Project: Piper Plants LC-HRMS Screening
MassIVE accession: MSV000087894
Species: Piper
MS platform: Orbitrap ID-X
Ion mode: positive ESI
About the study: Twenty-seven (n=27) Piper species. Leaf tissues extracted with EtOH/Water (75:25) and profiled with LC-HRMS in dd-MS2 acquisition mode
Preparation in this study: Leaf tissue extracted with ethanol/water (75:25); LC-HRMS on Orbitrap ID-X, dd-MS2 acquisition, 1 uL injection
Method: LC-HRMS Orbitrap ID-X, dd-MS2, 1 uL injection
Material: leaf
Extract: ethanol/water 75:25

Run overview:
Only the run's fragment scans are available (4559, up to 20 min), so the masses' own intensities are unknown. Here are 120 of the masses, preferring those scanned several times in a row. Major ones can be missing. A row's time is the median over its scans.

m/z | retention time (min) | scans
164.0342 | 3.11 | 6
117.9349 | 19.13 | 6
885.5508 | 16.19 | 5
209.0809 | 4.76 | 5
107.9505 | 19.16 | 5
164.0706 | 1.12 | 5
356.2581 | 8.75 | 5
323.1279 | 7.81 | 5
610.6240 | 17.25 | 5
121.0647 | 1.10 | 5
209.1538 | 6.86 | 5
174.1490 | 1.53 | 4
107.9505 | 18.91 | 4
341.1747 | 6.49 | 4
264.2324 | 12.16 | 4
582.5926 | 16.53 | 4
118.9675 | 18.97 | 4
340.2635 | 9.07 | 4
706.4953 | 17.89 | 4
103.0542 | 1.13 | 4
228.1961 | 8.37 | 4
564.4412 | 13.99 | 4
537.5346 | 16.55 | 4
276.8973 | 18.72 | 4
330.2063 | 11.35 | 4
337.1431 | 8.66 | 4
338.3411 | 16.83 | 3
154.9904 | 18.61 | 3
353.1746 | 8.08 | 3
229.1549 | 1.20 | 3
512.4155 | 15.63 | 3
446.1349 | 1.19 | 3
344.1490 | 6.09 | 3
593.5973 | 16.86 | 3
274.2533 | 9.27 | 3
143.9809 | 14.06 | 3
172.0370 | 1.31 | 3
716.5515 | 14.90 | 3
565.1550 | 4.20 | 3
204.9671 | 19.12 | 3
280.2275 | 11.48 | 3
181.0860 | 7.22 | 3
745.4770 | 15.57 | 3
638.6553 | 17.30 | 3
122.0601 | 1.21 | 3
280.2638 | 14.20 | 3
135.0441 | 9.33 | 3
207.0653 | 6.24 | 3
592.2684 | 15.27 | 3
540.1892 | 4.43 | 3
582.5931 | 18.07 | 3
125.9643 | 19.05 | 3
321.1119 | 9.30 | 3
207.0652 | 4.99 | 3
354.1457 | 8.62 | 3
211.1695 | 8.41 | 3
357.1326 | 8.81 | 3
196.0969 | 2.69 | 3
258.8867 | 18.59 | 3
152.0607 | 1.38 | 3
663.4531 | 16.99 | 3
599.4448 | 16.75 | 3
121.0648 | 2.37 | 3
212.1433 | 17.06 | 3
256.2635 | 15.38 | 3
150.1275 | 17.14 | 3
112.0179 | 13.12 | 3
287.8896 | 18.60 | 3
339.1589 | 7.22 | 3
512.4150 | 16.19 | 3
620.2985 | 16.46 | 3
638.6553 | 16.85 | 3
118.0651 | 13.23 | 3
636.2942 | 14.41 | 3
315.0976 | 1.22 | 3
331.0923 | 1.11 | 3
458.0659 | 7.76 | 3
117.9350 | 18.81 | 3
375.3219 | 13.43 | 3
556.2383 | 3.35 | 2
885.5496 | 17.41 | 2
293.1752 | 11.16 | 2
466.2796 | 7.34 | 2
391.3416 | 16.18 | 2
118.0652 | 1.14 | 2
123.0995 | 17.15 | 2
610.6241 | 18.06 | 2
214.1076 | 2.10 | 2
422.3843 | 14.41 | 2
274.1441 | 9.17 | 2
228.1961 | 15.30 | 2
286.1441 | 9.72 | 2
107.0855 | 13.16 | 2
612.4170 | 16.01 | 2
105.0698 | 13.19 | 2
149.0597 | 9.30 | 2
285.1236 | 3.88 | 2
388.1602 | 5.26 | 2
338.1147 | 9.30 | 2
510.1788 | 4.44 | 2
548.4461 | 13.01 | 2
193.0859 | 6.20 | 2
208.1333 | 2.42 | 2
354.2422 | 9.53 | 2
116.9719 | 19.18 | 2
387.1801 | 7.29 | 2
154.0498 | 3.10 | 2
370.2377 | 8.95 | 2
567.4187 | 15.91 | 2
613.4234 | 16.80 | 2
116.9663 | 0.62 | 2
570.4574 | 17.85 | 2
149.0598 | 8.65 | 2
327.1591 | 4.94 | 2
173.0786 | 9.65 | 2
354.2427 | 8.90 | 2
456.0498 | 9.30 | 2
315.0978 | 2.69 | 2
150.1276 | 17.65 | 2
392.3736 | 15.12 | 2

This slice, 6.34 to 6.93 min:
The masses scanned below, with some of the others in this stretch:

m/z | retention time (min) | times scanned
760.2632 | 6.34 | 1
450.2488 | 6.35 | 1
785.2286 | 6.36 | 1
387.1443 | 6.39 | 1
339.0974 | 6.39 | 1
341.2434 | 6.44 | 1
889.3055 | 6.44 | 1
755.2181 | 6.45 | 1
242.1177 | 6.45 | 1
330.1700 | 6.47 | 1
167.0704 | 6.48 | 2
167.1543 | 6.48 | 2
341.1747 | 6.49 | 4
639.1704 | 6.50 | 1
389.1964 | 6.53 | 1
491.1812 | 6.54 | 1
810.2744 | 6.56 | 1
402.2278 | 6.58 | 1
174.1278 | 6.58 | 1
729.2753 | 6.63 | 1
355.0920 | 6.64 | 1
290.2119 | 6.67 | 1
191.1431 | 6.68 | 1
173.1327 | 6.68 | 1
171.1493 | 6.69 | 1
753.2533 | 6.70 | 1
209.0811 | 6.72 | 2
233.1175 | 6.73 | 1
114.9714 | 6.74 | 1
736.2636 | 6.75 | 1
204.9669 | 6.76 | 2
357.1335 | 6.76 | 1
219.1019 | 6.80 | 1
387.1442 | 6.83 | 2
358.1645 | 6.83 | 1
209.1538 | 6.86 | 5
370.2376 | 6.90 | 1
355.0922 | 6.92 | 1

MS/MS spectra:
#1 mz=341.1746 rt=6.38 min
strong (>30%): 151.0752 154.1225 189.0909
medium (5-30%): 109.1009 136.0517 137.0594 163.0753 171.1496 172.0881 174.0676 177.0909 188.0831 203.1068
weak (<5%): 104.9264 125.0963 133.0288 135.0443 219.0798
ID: The ion is C21H25O4+. Estimated probability 0.99.
Peaks:
  m/z 109.1009 C8H13+
  m/z 133.0288 C8H5O2+
  m/z 136.0517 C8H8O2+•
  m/z 137.0594 C8H9O2+
  m/z 151.0752 C9H11O2+
  m/z 163.0753 C10H11O2+
  m/z 174.0676 C11H10O2+•
  m/z 177.0909 C11H13O2+
  m/z 189.0909 C12H13O2+
  m/z 203.1068 C13H15O2+

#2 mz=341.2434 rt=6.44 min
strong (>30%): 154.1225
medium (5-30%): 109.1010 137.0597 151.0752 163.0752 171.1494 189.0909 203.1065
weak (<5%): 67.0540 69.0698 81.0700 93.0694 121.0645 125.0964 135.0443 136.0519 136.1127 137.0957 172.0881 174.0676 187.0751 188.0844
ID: C18H33N2O4+; most likely C18H32N2O4 as [M+H]+. No structure assigned. Estimated probability 0.90.
Peaks:
  m/z 109.1010 C8H13+
  m/z 137.0597 C8H9O2+
  m/z 137.0957 C9H13O+
  m/z 151.0752 C9H11O2+
  m/z 154.1225 C9H16NO+
  m/z 163.0752 C10H11O2+
  m/z 171.1494 C9H19N2O+

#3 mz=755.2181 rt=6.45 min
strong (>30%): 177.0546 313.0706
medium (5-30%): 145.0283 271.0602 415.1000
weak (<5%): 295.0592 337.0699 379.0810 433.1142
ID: C37H39O17+; most likely C37H38O17 as [M+H]+. No structure assigned. Estimated probability 0.99.
Peaks:
  m/z 145.0283 C9H5O2+
  m/z 177.0546 C10H9O3+
  m/z 271.0602 C15H11O5+
  m/z 313.0706 C17H13O6+
  m/z 415.1000 C21H19O9+
Ranked candidates for C37H38O17 [M+H]+:
  9% COc1cc(C=CC(=O)OCC2OC(c3c(O)cc4oc(-c5ccc(O)cc5)cc(=O)c4c3O)C(OC3OC(C)C(O)C(O)C3O)C(O)C2O)ccc1O (in silico)
  6% COc1cc(C=CC(=O)OCC2OC(c3c(O)cc(O)c4c(=O)cc(-c5ccc(O)cc5)oc34)C(OC3OC(C)C(O)C(O)C3O)C(O)C2O)ccc1O (in silico)
  85% none of these

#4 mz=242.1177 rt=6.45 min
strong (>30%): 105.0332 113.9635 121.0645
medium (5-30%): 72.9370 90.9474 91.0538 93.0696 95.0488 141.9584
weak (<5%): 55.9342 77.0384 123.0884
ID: The ion is C15H16NO2+. Estimated probability 1.00.
Peaks:
  m/z 77.0384 C6H5+
  m/z 91.0538 C7H7+
  m/z 93.0696 C7H9+
  m/z 95.0488 C6H7O+
  m/z 105.0332 C7H5O+
  m/z 121.0645 C8H9O+

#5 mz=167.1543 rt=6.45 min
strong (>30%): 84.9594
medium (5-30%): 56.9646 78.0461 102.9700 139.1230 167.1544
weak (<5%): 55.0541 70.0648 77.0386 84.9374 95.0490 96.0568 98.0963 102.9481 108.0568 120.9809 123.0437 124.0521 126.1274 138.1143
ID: Tentative composition C10H19N2+. The call may need more than this one scan. Some main peaks are unassigned, so the spectrum may be mixed.

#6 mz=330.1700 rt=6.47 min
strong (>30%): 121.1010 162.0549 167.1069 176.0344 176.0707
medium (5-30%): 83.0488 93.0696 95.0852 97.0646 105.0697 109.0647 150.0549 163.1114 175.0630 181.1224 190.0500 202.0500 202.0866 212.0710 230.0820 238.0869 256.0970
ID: The ion is C19H24NO4+. Estimated probability 0.99.
Peaks:
  m/z 83.0488 C5H7O+
  m/z 93.0696 C7H9+
  m/z 95.0852 C7H11+
  m/z 97.0646 C6H9O+
  m/z 105.0697 C8H9+
  m/z 109.0647 C7H9O+
  m/z 121.1010 C9H13+
  m/z 150.0549 C8H8NO2+
  m/z 162.0549 C9H8NO2+
  m/z 163.1114 C11H15O+
  m/z 167.1069 C10H15O2+
  m/z 175.0630 C10H9NO2+•
  m/z 176.0344 C9H6NO3+
  m/z 176.0707 C10H10NO2+
  m/z 181.1224 C11H17O2+
  m/z 190.0500 C10H8NO3+
  m/z 202.0500 C11H8NO3+
  m/z 202.0866 C12H12NO2+
  m/z 212.0710 C13H10NO2+
  m/z 256.0970 C15H14NO3+

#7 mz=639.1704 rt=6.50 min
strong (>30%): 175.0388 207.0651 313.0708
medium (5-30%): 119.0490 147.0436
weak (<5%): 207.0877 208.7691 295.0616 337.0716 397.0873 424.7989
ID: C32H31O14+; most likely C32H30O14 as [M+H]+. No structure assigned. Estimated probability 0.98. Class: Flavonoids.
Peaks:
  m/z 119.0490 C8H7O+
  m/z 147.0436 C9H7O2+
  m/z 175.0388 C10H7O3+
  m/z 207.0651 C11H11O4+
  m/z 313.0708 C17H13O6+
Ranked candidates for C32H30O14 [M+H]+:
  44% COc1cc(C=CC(=O)OC2C(c3c(O)cc4oc(-c5ccc(O)cc5)cc(=O)c4c3O)OC(CO)C(O)C2O)cc(OC)c1O
  4% COc1cc(C=CC(=O)Oc2cc3oc(-c4ccc(O)cc4)cc(=O)c3c(O)c2C2OC(CO)C(O)C(O)C2O)cc(OC)c1O
  52% none of these

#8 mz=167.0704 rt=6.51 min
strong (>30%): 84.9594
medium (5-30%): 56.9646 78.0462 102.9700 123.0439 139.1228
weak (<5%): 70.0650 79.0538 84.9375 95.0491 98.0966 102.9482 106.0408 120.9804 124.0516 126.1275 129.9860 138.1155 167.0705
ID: Tentative composition C9H11O3+. Possibly formed in the source. Some main peaks are unassigned, so the spectrum may be mixed.

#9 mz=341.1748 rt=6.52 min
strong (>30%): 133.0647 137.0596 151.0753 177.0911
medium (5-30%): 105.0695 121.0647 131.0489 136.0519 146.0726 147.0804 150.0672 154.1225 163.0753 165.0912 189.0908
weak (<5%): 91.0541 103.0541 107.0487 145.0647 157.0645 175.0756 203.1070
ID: The ion is C21H25O4+. Estimated probability 1.00.
Peaks:
  m/z 103.0541 C8H7+
  m/z 105.0695 C8H9+
  m/z 121.0647 C8H9O+
  m/z 131.0489 C9H7O+
  m/z 133.0647 C9H9O+
  m/z 136.0519 C8H8O2+•
  m/z 137.0596 C8H9O2+
  m/z 145.0647 C10H9O+
  m/z 147.0804 C10H11O+
  m/z 151.0753 C9H11O2+
  m/z 163.0753 C10H11O2+
  m/z 165.0912 C10H13O2+
  m/z 177.0911 C11H13O2+
  m/z 189.0908 C12H13O2+
  m/z 203.1070 C13H15O2+

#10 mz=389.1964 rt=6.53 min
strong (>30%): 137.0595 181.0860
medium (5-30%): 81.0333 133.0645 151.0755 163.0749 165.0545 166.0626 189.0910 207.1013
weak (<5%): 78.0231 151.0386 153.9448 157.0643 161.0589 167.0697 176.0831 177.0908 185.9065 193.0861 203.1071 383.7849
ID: C22H29O6+; most likely C22H28O6 as [M+H]+. No structure assigned. Estimated probability 0.74.
Peaks:
  m/z 81.0333 C5H5O+
  m/z 133.0645 C9H9O+
  m/z 137.0595 C8H9O2+
  m/z 151.0386 C8H7O3+
  m/z 151.0755 C9H11O2+
  m/z 163.0749 C10H11O2+
  m/z 165.0545 C9H9O3+
  m/z 167.0697 C9H11O3+
  m/z 181.0860 C10H13O3+
  m/z 189.0910 C12H13O2+
  m/z 207.1013 C12H15O3+
Ranked candidates for C22H28O6 [M+H]+:
  33% COc1cc(CC2COCC2Cc2cc(OC)c(OC)c(OC)c2)ccc1O
  67% none of these

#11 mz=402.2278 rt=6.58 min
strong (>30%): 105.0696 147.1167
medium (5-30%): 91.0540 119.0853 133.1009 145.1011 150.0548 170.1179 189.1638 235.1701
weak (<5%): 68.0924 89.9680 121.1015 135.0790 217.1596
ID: Tentative composition C23H32NO5+. Estimated probability 0.74.
Peaks:
  m/z 91.0540 C7H7+
  m/z 105.0696 C8H9+
  m/z 119.0853 C9H11+
  m/z 133.1009 C10H13+
  m/z 145.1011 C11H13+
  m/z 147.1167 C11H15+
  m/z 150.0548 C8H8NO2+
  m/z 170.1179 C9H16NO2+
  m/z 189.1638 C14H21+

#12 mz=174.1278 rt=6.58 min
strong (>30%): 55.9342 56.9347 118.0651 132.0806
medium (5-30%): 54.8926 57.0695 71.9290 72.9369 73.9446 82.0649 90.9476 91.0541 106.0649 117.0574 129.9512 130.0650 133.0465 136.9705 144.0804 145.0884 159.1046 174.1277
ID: C12H16N+; most likely C12H15N as [M+H]+. No structure assigned. Estimated probability 0.78.
Peaks:
  m/z 57.0695 C4H9+
  m/z 82.0649 C5H8N+
  m/z 91.0541 C7H7+
  m/z 106.0649 C7H8N+
  m/z 117.0574 C8H7N+•
  m/z 118.0651 C8H8N+
  m/z 130.0650 C9H8N+
  m/z 132.0806 C9H10N+
  m/z 144.0804 C10H10N+
  m/z 145.0884 C10H11N+•
  m/z 159.1046 C11H13N+•
  m/z 174.1277 C12H16N+ (precursor)
Ranked candidates for C12H15N [M+H]+:
  45% 2,2,4-Trimethyl-1,2-dihydroquinoline, CC1=CC(C)(C)Nc2ccccc21
  6% 2,2,3-trimethyl-1H-quinoline, CC1=Cc2ccccc2NC1(C)C
  49% none of these

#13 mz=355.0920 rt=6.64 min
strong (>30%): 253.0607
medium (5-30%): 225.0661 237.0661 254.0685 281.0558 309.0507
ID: Losses from the precursor: C2H6O to 309.0507. Ranked ion formulas (unconfirmed): C18H15N2O6+ 0.72. The first would be C18H14N2O6 as [M+H]+. Under C18H15N2O6+: peaks explained: 309.0507 C16H9N2O5+, 281.0558 C15H9N2O4+, 253.0607 C14H9N2O3+, 237.0661 C14H9N2O2+, 225.0661 C13H9N2O2+. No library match.

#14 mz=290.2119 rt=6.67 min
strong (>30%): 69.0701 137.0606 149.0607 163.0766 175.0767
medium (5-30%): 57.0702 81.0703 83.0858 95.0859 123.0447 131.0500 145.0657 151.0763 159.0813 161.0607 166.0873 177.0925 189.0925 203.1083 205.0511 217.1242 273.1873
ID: Small ions: 95.0859 C7H11+, 83.0858 C6H11+, 81.0703 C6H9+, 69.0701 C5H9+, 57.0702 C4H9+. Formula: undetermined. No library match.

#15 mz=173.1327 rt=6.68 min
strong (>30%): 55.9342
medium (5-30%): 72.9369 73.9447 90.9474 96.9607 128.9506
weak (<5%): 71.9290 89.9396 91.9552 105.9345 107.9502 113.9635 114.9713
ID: Reads as inorganic or metal-containing ion. Estimated probability 0.80.

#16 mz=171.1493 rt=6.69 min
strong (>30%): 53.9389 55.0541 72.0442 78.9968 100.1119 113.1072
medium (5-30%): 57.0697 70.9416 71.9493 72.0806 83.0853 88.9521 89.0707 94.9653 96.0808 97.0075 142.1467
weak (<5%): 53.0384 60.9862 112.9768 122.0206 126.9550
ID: C9H19N2O+; most likely C9H18N2O as [M+H]+. No structure assigned. Estimated probability 0.85.
Peaks:
  m/z 53.0384 C4H5+
  m/z 55.0541 C4H7+
  m/z 57.0697 C4H9+
  m/z 72.0442 C3H6NO+
  m/z 72.0806 C4H10N+
  m/z 83.0853 C6H11+
  m/z 89.0707 C3H9N2O+
  m/z 96.0808 C6H10N+
  m/z 100.1119 C6H14N+
  m/z 113.1072 C6H13N2+

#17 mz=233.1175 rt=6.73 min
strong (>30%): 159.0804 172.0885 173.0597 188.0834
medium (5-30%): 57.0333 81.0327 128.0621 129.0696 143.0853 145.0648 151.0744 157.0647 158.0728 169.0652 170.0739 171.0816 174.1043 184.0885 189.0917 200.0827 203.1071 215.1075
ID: The ion is C14H17O3+. Estimated probability 1.00.
Peaks:
  m/z 57.0333 C3H5O+
  m/z 81.0327 C5H5O+
  m/z 128.0621 C10H8+•
  m/z 129.0696 C10H9+
  m/z 143.0853 C11H11+
  m/z 145.0648 C10H9O+
  m/z 151.0744 C9H11O2+
  m/z 157.0647 C11H9O+
  m/z 158.0728 C11H10O+•
  m/z 159.0804 C11H11O+
  m/z 169.0652 C12H9O+
  m/z 172.0885 C12H12O+•
  m/z 173.0597 C11H9O2+
  m/z 174.1043 C12H14O+•
  m/z 184.0885 C13H12O+•
  m/z 188.0834 C12H12O2+•
  m/z 200.0827 C13H12O2+•
  m/z 203.1071 C13H15O2+

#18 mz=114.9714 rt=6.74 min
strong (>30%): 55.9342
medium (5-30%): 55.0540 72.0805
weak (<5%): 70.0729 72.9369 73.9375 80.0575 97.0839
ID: Probably not a sample metabolite as such: iron adduct ion, FeC2H5NO+. Estimated probability 0.97.

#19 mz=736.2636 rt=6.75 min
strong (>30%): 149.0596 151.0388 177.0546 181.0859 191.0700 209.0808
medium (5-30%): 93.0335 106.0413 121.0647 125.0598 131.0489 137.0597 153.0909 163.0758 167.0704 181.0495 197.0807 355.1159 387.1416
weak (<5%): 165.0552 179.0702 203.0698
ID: Small ions: 167.0704 C9H11O3+, 153.0909 C9H13O2+, 137.0597 C8H9O2+, 125.0598 C7H9O2+, 121.0647 C8H9O+, 93.0335 C6H5O+. Ranked ion formulas (unconfirmed): C31H46NO19+ 0.17; C24H51NO22P+ 0.08. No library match.

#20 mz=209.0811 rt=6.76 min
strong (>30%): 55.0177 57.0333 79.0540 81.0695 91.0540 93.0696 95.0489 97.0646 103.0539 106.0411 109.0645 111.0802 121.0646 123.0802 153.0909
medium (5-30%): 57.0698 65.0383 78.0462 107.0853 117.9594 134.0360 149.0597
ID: The ion is C11H13O4+. Estimated probability 1.00.
Peaks:
  m/z 55.0177 C3H3O+
  m/z 57.0333 C3H5O+
  m/z 57.0698 C4H9+
  m/z 65.0383 C5H5+
  m/z 78.0462 C6H6+•
  m/z 79.0540 C6H7+
  m/z 81.0695 C6H9+
  m/z 91.0540 C7H7+
  m/z 93.0696 C7H9+
  m/z 95.0489 C6H7O+
  m/z 97.0646 C6H9O+
  m/z 103.0539 C8H7+
  m/z 106.0411 C7H6O+•
  m/z 107.0853 C8H11+
  m/z 109.0645 C7H9O+
  m/z 111.0802 C7H11O+
  m/z 121.0646 C8H9O+
  m/z 123.0802 C8H11O+
  m/z 134.0360 C8H6O2+•
  m/z 149.0597 C9H9O2+
  m/z 153.0909 C9H13O2+

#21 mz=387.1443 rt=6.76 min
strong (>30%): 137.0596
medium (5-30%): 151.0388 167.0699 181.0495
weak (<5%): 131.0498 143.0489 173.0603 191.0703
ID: The ion is C21H23O7+. Estimated probability 1.00.
Peaks:
  m/z 137.0596 C8H9O2+
  m/z 151.0388 C8H7O3+
  m/z 167.0699 C9H11O3+
  m/z 173.0603 C11H9O2+
  m/z 181.0495 C9H9O4+
  m/z 191.0703 C11H11O3+

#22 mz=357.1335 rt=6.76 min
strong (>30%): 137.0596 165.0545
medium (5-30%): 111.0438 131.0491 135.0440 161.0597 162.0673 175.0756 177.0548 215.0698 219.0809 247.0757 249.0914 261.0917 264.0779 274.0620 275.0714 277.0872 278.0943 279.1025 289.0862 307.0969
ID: C20H21O6+; most likely C20H20O6 as [M+H]+. No structure assigned. Estimated probability 0.82.
Peaks:
  m/z 111.0438 C6H7O2+
  m/z 131.0491 C9H7O+
  m/z 135.0440 C8H7O2+
  m/z 137.0596 C8H9O2+
  m/z 161.0597 C10H9O2+
  m/z 165.0545 C9H9O3+
  m/z 175.0756 C11H11O2+
  m/z 177.0548 C10H9O3+
  m/z 215.0698 C13H11O3+
  m/z 219.0809 C16H11O+
  m/z 247.0757 C17H11O2+
  m/z 249.0914 C17H13O2+
  m/z 274.0620 C18H10O3+•
  m/z 289.0862 C19H13O3+
  m/z 307.0969 C19H15O4+
Ranked candidates for C20H20O6 [M+H]+:
  19% Balanophonin, COc1cc(C2Oc3c(OC)cc(C=CC=O)cc3C2CO)ccc1O
  17% Acutissimalignan b, COc1cc(C=C2C(=O)OCC2Cc2ccc(O)c(OC)c2)ccc1O
  64% none of these

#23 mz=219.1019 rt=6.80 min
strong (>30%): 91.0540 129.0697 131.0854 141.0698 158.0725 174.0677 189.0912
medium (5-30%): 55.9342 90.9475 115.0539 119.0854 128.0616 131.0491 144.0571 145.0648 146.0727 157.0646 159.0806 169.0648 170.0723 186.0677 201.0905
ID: The ion is C13H15O3+. Estimated probability 1.00.
Peaks:
  m/z 91.0540 C7H7+
  m/z 115.0539 C9H7+
  m/z 119.0854 C9H11+
  m/z 128.0616 C10H8+•
  m/z 129.0697 C10H9+
  m/z 131.0491 C9H7O+
  m/z 131.0854 C10H11+
  m/z 141.0698 C11H9+
  m/z 144.0571 C10H8O+•
  m/z 145.0648 C10H9O+
  m/z 146.0727 C10H10O+•
  m/z 157.0646 C11H9O+
  m/z 158.0725 C11H10O+•
  m/z 159.0806 C11H11O+
  m/z 169.0648 C12H9O+
  m/z 170.0723 C12H10O+•
  m/z 174.0677 C11H10O2+•
  m/z 186.0677 C12H10O2+•
  m/z 189.0912 C12H13O2+
  m/z 201.0905 C13H13O2+

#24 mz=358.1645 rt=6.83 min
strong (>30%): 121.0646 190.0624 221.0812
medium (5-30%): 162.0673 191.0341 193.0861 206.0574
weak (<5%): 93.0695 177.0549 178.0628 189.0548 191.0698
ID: The ion is C20H24NO5+. Estimated probability 1.00. Class: Cinnamic acids and derivatives.
Peaks:
  m/z 121.0646 C8H9O+
  m/z 190.0624 C11H10O3+•
  m/z 191.0341 C10H7O4+
  m/z 193.0861 C11H13O3+
  m/z 206.0574 C11H10O4+•
  m/z 221.0812 C12H13O4+

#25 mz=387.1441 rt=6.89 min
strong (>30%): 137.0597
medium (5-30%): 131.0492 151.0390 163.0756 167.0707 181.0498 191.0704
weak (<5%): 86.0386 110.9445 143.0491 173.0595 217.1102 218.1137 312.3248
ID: The ion is C21H23O7+. Estimated probability 1.00.
Peaks:
  m/z 131.0492 C9H7O+
  m/z 137.0597 C8H9O2+
  m/z 151.0390 C8H7O3+
  m/z 163.0756 C10H11O2+
  m/z 167.0707 C9H11O3+
  m/z 173.0595 C11H9O2+
  m/z 181.0498 C9H9O4+
  m/z 191.0704 C11H11O3+

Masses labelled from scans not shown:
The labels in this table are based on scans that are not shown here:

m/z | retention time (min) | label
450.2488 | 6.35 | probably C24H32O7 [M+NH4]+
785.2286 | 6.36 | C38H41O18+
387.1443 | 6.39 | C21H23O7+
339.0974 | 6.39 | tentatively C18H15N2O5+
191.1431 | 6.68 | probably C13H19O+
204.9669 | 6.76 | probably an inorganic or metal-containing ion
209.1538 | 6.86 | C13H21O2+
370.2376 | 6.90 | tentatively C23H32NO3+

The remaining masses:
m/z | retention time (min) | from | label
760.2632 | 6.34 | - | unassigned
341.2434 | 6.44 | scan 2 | probably C18H32N2O4 [M+H]+
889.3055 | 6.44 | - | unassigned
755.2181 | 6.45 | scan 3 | probably C37H38O17 [M+H]+
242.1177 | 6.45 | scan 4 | C15H16NO2+
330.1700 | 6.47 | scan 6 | C19H24NO4+
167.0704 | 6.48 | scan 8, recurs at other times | tentatively C9H11O3+ (the spectrum may be mixed) (perhaps background, or a peak's tail)
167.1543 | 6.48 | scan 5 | tentatively C10H19N2+ (the spectrum may be mixed)
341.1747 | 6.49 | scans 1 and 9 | C21H25O4+
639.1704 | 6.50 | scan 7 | probably C32H30O14 [M+H]+
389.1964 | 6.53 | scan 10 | probably C22H28O6 [M+H]+
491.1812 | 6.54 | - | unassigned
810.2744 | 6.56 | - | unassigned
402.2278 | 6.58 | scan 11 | tentatively C23H32NO5+
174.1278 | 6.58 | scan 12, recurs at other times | probably C12H15N [M+H]+ (perhaps background, or a peak's tail)
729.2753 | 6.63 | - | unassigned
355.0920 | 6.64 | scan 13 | unassigned
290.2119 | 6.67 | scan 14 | unassigned
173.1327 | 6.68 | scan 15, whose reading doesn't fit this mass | unassigned
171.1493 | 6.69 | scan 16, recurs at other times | probably C9H18N2O [M+H]+ (perhaps background, or a peak's tail)
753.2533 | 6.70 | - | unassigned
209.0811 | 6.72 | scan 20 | C11H13O4+
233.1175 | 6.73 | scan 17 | C14H17O3+
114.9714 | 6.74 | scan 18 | probably an iron adduct ion
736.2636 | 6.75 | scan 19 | unassigned
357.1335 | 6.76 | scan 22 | probably C20H20O6 [M+H]+
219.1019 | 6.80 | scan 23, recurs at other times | C13H15O3+ (perhaps background, or a peak's tail)
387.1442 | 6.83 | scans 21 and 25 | C21H23O7+
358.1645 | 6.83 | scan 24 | C20H24NO5+
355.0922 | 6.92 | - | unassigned